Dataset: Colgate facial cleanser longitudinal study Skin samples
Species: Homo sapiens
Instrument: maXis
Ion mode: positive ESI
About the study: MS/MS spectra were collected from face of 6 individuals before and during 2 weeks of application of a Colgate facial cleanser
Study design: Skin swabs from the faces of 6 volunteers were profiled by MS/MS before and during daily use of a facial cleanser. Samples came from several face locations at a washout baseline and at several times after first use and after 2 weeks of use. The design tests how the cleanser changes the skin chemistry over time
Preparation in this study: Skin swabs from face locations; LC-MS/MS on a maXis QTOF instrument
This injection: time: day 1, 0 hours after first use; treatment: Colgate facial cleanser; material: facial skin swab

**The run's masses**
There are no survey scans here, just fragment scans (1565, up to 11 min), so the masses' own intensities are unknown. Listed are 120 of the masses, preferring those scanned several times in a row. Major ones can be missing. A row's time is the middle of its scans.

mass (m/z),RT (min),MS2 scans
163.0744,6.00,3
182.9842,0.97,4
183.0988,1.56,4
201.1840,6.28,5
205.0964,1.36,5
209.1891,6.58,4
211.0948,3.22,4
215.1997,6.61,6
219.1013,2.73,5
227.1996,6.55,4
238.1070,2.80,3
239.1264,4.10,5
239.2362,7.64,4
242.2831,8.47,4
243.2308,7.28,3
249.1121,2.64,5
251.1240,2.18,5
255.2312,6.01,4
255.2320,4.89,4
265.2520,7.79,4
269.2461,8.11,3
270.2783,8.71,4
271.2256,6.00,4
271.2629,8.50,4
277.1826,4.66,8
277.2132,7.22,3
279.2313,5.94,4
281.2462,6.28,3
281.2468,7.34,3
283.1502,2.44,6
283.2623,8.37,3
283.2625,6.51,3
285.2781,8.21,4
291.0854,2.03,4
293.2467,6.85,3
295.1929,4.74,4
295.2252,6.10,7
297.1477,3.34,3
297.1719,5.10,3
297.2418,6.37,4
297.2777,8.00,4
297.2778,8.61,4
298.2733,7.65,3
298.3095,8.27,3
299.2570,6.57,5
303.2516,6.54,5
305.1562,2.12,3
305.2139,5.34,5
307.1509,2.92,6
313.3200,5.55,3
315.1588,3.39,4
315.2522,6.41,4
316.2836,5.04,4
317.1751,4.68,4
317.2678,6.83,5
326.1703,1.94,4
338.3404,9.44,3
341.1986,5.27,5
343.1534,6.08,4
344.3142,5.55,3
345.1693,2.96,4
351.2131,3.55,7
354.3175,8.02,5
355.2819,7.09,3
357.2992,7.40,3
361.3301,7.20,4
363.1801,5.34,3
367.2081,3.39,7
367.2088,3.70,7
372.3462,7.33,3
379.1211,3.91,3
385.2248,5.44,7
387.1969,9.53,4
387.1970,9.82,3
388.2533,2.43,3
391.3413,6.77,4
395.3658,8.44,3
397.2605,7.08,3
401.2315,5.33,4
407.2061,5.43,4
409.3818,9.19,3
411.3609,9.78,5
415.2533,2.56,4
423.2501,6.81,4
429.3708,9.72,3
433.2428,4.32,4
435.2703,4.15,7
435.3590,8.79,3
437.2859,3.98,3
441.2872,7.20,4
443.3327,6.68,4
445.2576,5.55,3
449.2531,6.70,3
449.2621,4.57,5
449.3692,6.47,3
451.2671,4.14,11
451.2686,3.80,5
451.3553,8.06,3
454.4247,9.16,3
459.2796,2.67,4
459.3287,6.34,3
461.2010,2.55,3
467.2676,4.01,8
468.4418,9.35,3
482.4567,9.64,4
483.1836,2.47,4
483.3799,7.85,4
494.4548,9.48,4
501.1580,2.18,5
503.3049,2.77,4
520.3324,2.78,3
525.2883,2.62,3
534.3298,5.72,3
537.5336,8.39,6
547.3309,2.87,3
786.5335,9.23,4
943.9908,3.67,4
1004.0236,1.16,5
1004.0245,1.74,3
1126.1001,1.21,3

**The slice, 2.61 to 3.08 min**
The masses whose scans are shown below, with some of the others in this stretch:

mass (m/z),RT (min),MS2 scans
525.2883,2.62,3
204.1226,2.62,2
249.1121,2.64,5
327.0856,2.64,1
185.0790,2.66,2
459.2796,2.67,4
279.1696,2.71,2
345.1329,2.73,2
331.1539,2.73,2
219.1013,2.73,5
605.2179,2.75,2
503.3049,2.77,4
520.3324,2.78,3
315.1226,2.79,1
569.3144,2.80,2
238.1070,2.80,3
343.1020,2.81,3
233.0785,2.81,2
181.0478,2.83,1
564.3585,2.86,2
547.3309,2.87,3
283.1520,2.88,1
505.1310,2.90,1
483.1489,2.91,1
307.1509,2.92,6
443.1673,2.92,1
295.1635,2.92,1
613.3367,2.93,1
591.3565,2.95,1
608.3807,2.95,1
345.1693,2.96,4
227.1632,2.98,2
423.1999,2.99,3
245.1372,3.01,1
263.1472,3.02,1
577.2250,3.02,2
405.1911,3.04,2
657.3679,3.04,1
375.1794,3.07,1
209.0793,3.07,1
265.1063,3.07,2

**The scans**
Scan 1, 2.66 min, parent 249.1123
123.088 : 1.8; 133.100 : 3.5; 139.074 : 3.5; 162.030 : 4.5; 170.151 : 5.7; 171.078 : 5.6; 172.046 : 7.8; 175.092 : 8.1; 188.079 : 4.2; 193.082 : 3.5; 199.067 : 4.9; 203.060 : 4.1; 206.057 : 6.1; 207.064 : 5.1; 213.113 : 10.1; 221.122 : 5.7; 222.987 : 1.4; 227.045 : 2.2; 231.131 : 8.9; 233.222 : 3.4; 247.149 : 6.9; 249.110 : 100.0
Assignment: Best ion formula, uncertain: C14H17O4+. A better scan would help confirm this.

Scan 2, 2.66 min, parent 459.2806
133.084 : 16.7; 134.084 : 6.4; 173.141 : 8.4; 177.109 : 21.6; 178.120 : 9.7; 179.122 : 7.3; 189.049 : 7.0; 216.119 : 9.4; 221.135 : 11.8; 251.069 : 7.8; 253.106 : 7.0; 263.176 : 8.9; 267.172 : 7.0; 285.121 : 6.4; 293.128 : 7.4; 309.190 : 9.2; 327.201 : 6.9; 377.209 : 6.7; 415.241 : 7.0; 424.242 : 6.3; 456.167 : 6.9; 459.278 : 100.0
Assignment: The ion is C20H43O11+. A better scan would help confirm this.

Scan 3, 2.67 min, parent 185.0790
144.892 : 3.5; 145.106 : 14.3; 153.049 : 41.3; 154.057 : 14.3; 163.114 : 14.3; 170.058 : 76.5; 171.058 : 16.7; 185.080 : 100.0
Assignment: Best ion formula, uncertain: C9H13O4+. A better scan would help confirm this.

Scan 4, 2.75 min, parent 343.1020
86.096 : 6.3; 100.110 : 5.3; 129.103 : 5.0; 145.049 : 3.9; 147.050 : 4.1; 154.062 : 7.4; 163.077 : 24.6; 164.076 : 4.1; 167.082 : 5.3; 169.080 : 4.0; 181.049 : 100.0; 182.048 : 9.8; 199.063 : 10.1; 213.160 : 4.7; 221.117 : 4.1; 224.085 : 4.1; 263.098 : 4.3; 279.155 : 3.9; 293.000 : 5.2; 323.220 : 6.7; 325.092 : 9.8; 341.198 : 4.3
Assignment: C15H19O9+; most likely C15H18O9 as [M+H]+. No structure assigned. A better scan would help confirm this. Confidence 0.77.
Peak formulas, by exact mass:
  181.049: C9H9O4+
  221.117: C13H17O3+
  325.092: C15H17O8+ loss of H2O

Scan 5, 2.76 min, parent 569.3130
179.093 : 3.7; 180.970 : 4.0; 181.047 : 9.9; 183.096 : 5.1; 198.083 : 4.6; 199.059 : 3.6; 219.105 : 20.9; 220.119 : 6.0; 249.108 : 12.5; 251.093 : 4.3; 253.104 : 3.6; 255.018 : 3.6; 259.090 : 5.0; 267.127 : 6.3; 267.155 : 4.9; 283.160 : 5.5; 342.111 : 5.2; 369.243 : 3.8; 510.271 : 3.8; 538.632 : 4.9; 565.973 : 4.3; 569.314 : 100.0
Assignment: The ion is C24H50NaO13+. Another ion of the same compound would help confirm this.

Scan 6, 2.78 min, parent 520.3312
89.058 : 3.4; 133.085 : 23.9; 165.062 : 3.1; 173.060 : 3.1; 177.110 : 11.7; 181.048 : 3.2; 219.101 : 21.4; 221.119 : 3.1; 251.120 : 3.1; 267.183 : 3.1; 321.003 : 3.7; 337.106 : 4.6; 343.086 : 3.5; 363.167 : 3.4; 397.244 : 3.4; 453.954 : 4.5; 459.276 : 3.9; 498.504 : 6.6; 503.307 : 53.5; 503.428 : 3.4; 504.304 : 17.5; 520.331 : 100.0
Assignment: Best ion formula, uncertain: C22H50NO12+. Confidence 0.75.
Peak formulas, by exact mass:
  133.085: C6H13O3+
  173.060: C11H9O2+
  181.048: C9H9O4+
  219.101: C13H15O3+
  459.276: C20H43O11+ loss of C2H7NO
  503.307: C22H47O12+ loss of NH3
  504.304: C21H46NO12+ loss of CH4
  520.331: C22H50NO12+ precursor

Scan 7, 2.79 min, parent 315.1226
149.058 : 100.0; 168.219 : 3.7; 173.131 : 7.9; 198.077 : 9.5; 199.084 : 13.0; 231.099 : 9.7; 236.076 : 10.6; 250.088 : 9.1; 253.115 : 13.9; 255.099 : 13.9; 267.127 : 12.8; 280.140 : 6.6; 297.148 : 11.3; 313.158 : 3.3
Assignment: Best ion formula, uncertain: C18H19O5+. A better scan would help confirm this. Some main peaks are unassigned, so the spectrum may be mixed.

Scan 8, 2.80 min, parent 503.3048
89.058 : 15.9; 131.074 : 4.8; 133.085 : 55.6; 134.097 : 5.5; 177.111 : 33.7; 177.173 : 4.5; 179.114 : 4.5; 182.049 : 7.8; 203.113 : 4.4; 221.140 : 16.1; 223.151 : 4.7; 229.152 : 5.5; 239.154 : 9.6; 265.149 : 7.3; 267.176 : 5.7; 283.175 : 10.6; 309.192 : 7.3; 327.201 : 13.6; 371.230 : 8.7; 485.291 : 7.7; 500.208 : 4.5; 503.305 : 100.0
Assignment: [M+H]+ of C22H46O12, probably undecaethylene glycol, OCCOCCOCCOCCOCCOCCOCCOCCOCCOCCOCCO. Confidence 0.83.
Structure candidates for C22H46O12 [M+H]+, most likely first:
  undecaethylene glycol, OCCOCCOCCOCCOCCOCCOCCOCCOCCOCCOCCO 83%
  other 17%
Peak formulas, by exact mass:
  89.058: C4H9O2+ (*CCOCCO)
  133.085: C6H13O3+ (*CCOCCOCCO)
  177.111: C8H17O4+ (*CCOCCOCCOCCO)
  221.140: C10H21O5+ (*CCOCCOCCOCCOCCO)
  267.176: C19H23O+
  283.175: C12H27O7+ (*OCCOCCOCCOCCOCCOCCO)
  309.192: C14H29O7+ (*CCOCCOCCOCCOCCOCCOCCO)
  327.201: C14H31O8+ (*OCCOCCOCCOCCOCCOCCOCCO)
  371.230: C16H35O9+ (*OCCOCCOCCOCCOCCOCCOCCOCCO)
  503.305: C22H47O12+ precursor

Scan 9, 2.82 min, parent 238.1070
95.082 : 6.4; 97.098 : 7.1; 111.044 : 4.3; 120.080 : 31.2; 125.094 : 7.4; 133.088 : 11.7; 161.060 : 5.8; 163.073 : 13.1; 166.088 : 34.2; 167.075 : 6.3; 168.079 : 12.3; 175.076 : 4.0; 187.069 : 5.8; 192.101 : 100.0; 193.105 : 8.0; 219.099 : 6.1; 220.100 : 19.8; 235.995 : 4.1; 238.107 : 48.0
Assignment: C12H16NO4+; most likely C12H15NO4 as [M+H]+. No structure assigned. A better scan would help confirm this. Confidence 0.92.
Structure candidates for C12H15NO4 [M+H]+, most likely first:
  N-lactoyl-phenylalanine, CC(O)C(=O)NC(Cc1ccccc1)C(=O)O 29%
  3-hydroxypropionyl phenylalanine, O=C(CCO)NC(Cc1ccccc1)C(=O)O 5%
  other 66%
Peak formulas, by exact mass:
  111.044: C6H7O2+
  120.080: C8H10N+
  161.060: C10H9O2+ loss of C2H7NO2
  175.076: C11H11O2+ loss of CH5NO2
  192.101: C11H14NO2+ loss of CH2O2
  238.107: C12H16NO4+ precursor

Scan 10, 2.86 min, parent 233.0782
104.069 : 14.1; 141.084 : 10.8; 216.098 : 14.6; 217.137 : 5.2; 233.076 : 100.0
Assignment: Best ion formula, uncertain: C11H14NaO4+. A better scan would help confirm this.

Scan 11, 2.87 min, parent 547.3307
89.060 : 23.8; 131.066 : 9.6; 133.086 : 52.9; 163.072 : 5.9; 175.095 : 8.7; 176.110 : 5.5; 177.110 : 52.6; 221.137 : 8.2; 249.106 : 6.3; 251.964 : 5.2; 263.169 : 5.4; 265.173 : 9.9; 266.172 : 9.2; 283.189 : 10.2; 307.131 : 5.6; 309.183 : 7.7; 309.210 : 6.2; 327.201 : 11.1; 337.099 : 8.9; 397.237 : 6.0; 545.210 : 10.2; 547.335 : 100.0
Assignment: Tentatively dodecaethylene glycol, OCCOCCOCCOCCOCCOCCOCCOCCOCCOCCOCCOCCO (C24H50O13, [M+H]+). Confidence 0.52. Class: Organooxygen compounds.
Structure candidates for C24H50O13 [M+H]+, most likely first:
  dodecaethylene glycol, OCCOCCOCCOCCOCCOCCOCCOCCOCCOCCOCCOCCO 52%
  OCCOCCOCCOCCOCCOCCCCOCCOCCOCCOCCOCCOO 16%
  other 32%
Peak formulas, by exact mass:
  89.060: C4H9O2+
  133.086: C6H13O3+
  175.095: C8H15O4+
  221.137: C10H21O5+
  283.189: C16H27O4+
  327.201: C14H31O8+
  337.099: C9H21O13+
  547.335: C24H51O13+ precursor

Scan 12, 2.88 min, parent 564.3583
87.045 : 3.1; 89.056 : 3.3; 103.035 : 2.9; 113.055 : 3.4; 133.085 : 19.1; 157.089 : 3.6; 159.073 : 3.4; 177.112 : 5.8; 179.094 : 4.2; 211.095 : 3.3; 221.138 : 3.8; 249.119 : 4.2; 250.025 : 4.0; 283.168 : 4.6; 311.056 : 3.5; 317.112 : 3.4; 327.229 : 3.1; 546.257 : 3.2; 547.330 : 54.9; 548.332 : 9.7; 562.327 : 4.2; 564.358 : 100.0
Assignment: Appears at about the same time as scan 11, and together they fit one molecule, C24H50O13, as [M+H]+ there and [M+NH4]+ here. Tentatively dodecaethylene glycol, OCCOCCOCCOCCOCCOCCOCCOCCOCCOCCOCCOCCO (C24H50O13, [M+NH4]+). Confidence 0.52.
Structure candidates for C24H50O13 [M+NH4]+, most likely first:
  dodecaethylene glycol, OCCOCCOCCOCCOCCOCCOCCOCCOCCOCCOCCOCCO 52%
  other 48%
Peak formulas, by exact mass:
  133.085: C6H13O3+
  177.112: C8H17O4+
  211.095: C11H15O4+
  221.138: C10H21O5+
  283.168: C19H23O2+
  547.330: C24H51O13+ loss of NH3
  564.358: C24H54NO13+ precursor

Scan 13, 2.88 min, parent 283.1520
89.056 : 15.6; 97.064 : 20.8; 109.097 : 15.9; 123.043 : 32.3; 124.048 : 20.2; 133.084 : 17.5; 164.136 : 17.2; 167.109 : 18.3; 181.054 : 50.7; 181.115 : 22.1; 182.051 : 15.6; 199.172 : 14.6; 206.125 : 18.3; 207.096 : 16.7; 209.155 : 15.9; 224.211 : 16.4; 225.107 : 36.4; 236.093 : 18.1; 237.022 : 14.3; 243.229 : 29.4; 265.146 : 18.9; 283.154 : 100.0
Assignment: Best ion formula, uncertain: C15H23O5+. A better scan would help confirm this. Some main peaks are unassigned, so the spectrum may be mixed.

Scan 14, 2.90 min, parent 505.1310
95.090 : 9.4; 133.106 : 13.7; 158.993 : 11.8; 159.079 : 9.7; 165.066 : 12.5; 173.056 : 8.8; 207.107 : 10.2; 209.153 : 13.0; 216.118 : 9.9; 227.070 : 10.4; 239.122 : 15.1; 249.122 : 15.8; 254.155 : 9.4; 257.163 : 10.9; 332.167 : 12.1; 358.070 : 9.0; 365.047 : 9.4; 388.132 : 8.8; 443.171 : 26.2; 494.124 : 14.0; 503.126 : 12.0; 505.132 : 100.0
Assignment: Best ion formula, uncertain: C22H26NaO12+. A better scan would help confirm this.

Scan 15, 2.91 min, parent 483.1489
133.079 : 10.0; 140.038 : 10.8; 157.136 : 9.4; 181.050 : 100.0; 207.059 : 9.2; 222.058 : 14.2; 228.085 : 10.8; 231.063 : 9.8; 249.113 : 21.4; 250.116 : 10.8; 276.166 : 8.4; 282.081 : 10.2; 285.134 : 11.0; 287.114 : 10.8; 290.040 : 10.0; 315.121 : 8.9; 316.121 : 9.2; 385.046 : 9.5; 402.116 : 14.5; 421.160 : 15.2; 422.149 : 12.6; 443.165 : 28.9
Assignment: [M+H]+ of C22H26O12; a weak lead is 4-Hydroxy-2-methoxyphenol 1-O-(6-O-syringoyl)glucoside, COc1cc(O)ccc1OC1OC(COC(=O)c2cc(OC)c(O)c(OC)c2)C(O)C(O)C1O or something close to it. A better scan would help confirm this. Confidence 0.51.
Structure candidates for C22H26O12 [M+H]+, most likely first:
  4-Hydroxy-2-methoxyphenol 1-O-(6-O-syringoyl)glucoside, COc1cc(O)ccc1OC1OC(COC(=O)c2cc(OC)c(O)c(OC)c2)C(O)C(O)C1O 19%
  COc1cc(OC2OC(COC(=O)c3cc(OC)c(O)c(OC)c3)C(O)C(O)C2O)ccc1O 16%
  other 65%
Peak formulas, by exact mass:
  181.050: C9H9O4+
  231.063: C13H11O4+
  249.113: C14H17O4+
  285.134: C14H21O6+
  287.114: C13H19O7+
  315.121: C18H19O5+

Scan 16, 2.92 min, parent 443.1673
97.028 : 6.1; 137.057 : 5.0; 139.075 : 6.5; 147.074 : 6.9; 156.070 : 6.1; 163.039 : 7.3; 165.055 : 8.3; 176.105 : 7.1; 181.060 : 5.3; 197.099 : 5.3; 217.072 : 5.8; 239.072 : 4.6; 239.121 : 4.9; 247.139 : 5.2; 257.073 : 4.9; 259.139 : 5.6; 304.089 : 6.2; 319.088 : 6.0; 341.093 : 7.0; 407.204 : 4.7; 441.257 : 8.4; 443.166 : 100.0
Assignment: Best ion formula, uncertain: C22H28NaO8+. A better scan would help confirm this.

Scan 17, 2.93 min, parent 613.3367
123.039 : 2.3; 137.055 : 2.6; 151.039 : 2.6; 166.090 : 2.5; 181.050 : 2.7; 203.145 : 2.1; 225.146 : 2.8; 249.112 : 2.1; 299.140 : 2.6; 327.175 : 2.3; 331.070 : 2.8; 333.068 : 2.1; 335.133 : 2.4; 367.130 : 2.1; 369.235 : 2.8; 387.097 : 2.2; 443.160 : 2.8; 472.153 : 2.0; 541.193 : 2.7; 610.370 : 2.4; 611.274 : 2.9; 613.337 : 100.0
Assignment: Best ion formula, uncertain: C26H54NaO14+. Another ion of the same compound would help confirm this.

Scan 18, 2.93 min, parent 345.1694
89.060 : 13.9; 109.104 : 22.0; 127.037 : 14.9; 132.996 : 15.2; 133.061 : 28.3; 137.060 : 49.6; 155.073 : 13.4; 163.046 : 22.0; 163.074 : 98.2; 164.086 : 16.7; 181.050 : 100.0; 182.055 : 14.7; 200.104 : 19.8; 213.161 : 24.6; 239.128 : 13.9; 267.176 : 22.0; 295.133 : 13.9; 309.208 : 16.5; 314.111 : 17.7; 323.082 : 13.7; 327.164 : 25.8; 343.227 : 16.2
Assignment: C20H25O5+; most likely C20H24O5 as [M+H]+. No structure assigned.

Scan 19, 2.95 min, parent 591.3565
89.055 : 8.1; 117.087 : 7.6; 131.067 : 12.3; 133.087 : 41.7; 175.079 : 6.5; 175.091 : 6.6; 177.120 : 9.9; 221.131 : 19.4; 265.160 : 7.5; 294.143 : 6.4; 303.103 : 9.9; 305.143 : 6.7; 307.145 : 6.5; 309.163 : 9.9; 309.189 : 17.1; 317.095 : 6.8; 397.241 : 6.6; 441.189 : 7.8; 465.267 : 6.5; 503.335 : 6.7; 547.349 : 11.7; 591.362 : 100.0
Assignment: The ion is C26H55O14+. A better scan would help confirm this.

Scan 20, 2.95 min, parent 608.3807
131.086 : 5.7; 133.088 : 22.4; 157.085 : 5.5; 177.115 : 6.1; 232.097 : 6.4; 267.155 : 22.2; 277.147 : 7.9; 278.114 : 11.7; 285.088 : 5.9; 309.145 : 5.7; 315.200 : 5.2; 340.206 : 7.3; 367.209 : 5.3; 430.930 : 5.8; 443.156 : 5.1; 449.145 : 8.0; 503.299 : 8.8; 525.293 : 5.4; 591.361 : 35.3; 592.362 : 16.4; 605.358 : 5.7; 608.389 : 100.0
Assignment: The ion is C26H58NO14+. A better scan would help confirm this.

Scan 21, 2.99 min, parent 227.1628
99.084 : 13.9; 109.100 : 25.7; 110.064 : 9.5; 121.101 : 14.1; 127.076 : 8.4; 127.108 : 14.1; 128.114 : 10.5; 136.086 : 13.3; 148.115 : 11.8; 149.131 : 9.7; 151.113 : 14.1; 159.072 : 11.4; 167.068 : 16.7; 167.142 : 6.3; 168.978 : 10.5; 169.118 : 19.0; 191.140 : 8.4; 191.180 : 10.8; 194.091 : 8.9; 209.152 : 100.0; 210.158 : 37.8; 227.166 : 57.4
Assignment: The ion is C13H23O3+. A better scan would help confirm this.

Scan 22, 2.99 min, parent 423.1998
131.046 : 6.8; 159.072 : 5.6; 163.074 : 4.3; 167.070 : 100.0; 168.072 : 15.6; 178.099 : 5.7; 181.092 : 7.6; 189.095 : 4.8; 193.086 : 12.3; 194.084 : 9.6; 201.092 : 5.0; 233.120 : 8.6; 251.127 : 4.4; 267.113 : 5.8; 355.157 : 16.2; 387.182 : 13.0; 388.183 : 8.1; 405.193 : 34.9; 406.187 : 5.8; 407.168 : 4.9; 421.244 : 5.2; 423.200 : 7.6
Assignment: C22H31O8+; most likely C22H30O8 as [M+H]+. No structure assigned. A better scan would help confirm this. Confidence 0.77.
Structure candidates for C22H30O8 [M+H]+, most likely first:
  5,5'-Dimethoxysecoisolariciresinol, COc1cc(CC(CO)C(CO)Cc2cc(OC)c(O)c(OC)c2)cc(OC)c1O 26%
  1,4-bis(3,4,5-trimethoxyphenyl)butane-1,4-diol, COc1cc(C(O)CCC(O)c2cc(OC)c(OC)c(OC)c2)cc(OC)c1OC 6%
  other 68%
Peak formulas, by exact mass:
  163.074: C10H11O2+
  167.070: C9H11O3+
  193.086: C11H13O3+
  201.092: C13H13O2+
  251.127: C14H19O4+
  387.182: C22H27O6+ loss of 2 H2O
  405.193: C22H29O7+ loss of H2O
  407.168: C21H27O8+ loss of CH4
  423.200: C22H31O8+ precursor

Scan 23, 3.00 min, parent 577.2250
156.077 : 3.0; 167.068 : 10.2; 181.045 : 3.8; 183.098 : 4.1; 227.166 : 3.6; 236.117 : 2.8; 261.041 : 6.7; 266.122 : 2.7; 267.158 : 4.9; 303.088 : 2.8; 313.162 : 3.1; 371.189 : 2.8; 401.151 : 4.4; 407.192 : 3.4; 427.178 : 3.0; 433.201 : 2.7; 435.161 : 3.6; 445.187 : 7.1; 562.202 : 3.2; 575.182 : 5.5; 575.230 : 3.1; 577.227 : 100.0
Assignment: C27H38NaO12+; most likely C27H38O12 as [M+Na]+. No structure assigned. Confidence 0.74.
Structure candidates for C27H38O12 [M+Na]+, most likely first:
  Ssioriside, COc1cc(CC(CO)C(COC2OCC(O)C(O)C2O)Cc2cc(OC)c(O)c(OC)c2)cc(OC)c1O 38%
  other 62%
Peak formulas, by exact mass:
  167.068: C7H12NaO3+
  183.098: C8H16NaO3+
  261.041: C13H9O6+
  303.088: C16H15O6+
  371.189: C15H31O10+
  445.187: C24H29O8+
  577.227: C27H38NaO12+ precursor

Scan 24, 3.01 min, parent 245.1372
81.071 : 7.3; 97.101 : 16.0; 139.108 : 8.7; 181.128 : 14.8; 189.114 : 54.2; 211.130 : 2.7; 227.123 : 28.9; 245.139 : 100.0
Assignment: Best ion formula, uncertain: C13H17N4O+. Confidence 0.72.
Peak formulas, by exact mass:
  97.101: C7H13+
  189.114: C10H13N4+ loss of C3H4O
  245.139: C13H17N4O+ precursor

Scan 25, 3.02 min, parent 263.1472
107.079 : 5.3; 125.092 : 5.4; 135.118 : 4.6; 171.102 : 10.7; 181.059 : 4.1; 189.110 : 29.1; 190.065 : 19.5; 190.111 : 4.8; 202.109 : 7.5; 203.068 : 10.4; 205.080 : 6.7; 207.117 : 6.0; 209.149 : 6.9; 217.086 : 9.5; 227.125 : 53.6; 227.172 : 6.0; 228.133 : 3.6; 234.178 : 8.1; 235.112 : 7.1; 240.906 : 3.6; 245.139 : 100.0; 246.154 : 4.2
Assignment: C12H23O6+; most likely C12H22O6 as [M+H]+. No structure assigned. A better scan would help confirm this. Confidence 0.91.
Peak formulas, by exact mass:
  135.118: C10H15+
  171.102: C9H15O3+ loss of C3H8O3
  189.110: C9H17O4+ loss of C3H6O2
  245.139: C12H21O5+ loss of H2O

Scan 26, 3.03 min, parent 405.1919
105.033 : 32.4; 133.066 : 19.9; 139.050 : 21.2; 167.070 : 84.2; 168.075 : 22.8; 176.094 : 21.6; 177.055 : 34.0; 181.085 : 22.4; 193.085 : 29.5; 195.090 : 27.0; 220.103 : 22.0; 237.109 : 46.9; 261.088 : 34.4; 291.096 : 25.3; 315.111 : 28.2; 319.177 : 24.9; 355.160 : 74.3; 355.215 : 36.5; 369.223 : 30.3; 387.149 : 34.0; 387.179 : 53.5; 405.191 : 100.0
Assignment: The ion is C22H29O7+. A better scan would help confirm this. Some main peaks are unassigned, so the spectrum may be mixed.

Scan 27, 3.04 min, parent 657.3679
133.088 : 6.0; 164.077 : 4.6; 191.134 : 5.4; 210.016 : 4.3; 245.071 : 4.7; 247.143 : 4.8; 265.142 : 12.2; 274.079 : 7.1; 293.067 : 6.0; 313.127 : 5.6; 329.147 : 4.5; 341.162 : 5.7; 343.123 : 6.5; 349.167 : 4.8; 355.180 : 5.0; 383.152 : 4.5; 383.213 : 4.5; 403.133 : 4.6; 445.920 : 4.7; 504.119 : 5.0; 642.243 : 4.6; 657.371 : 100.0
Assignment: Best ion formula, uncertain: C28H58NaO15+. Another ion of the same compound would help confirm this.

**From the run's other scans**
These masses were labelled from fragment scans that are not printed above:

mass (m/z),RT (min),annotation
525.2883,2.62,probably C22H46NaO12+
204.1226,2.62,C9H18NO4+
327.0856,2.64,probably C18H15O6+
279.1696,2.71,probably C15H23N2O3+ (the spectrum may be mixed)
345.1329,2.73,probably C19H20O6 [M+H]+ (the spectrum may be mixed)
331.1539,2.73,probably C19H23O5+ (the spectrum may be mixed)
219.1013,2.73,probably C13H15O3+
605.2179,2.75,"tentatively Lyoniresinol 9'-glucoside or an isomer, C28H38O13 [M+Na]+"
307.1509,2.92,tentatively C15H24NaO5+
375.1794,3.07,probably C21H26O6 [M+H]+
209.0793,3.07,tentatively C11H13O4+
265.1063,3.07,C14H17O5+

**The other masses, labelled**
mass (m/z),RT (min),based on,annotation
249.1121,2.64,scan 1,tentatively C14H17O4+
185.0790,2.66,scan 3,tentatively C9H13O4+
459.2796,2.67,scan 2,"probably C20H43O11+, in a PEG-type series, so probably a contaminant"
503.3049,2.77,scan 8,"likely undecaethylene glycol, C22H46O12 [M+H]+, usually a lab contaminant"
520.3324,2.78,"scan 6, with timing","probably [M+NH4]+ of the molecule that gives 503.3049 (likely undecaethylene glycol), usually a lab contaminant"
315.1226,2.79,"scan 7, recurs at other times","tentatively C18H19O5+ (the spectrum may be mixed) (perhaps background, or a peak's tail)"
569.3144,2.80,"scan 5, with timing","probably [M+Na]+ of the molecule that gives 547.3309 (tentatively dodecaethylene glycol), usually a lab contaminant"
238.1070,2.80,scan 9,probably C12H15NO4 [M+H]+
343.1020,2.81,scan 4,probably C15H18O9 [M+H]+
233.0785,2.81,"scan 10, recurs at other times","tentatively C11H14NaO4+ (perhaps background, or a peak's tail)"
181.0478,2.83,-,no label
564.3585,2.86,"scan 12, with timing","probably [M+NH4]+ of the molecule that gives 547.3309 (tentatively dodecaethylene glycol), usually a lab contaminant"
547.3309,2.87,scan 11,"tentatively dodecaethylene glycol, C24H50O13 [M+H]+, usually a lab contaminant"
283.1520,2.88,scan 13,tentatively C15H23O5+ (the spectrum may be mixed)
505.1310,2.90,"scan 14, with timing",probably [M+Na]+ of the molecule that gives 483.1489 (C22H26O12)
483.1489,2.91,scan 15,"tentatively 4-Hydroxy-2-methoxyphenol 1-O-(6-O-syringoyl)glucoside or an isomer, C22H26O12 [M+H]+"
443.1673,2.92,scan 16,tentatively C22H28NaO8+
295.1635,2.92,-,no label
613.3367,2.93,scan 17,tentatively C26H54NaO14+
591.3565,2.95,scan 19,"probably C26H55O14+, in a PEG-type series, so probably a contaminant"
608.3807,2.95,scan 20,probably C26H58NO14+
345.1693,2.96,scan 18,probably C20H24O5 [M+H]+
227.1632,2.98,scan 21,probably C13H23O3+
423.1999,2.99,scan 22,probably C22H30O8 [M+H]+
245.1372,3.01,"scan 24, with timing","tentatively C13H17N4O+, though it may just be [M+H-H2O]+ of the molecule that gives 263.1472 (C12H22O6)"
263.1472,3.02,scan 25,probably C12H22O6 [M+H]+
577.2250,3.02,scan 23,probably C27H38O12 [M+Na]+
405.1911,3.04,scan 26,probably C22H29O7+ (the spectrum may be mixed)
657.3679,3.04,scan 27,tentatively C28H58NaO15+

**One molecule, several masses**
- At 2.77 min, 2 masses probably come from one molecule, likely undecaethylene glycol (C22H46O12), usually a lab contaminant: 503.3049 [M+H]+ and 520.3324 [M+NH4]+.
- At 2.87 min, 3 masses probably come from one molecule, tentatively dodecaethylene glycol (C24H50O13), usually a lab contaminant: 547.3309 [M+H]+, 569.3144 [M+Na]+ and 564.3585 [M+NH4]+.
- At 2.91 min, 2 masses probably come from one molecule, tentatively 4-Hydroxy-2-methoxyphenol 1-O-(6-O-syringoyl)glucoside or an isomer (C22H26O12): 483.1489 [M+H]+ and 505.1310 [M+Na]+.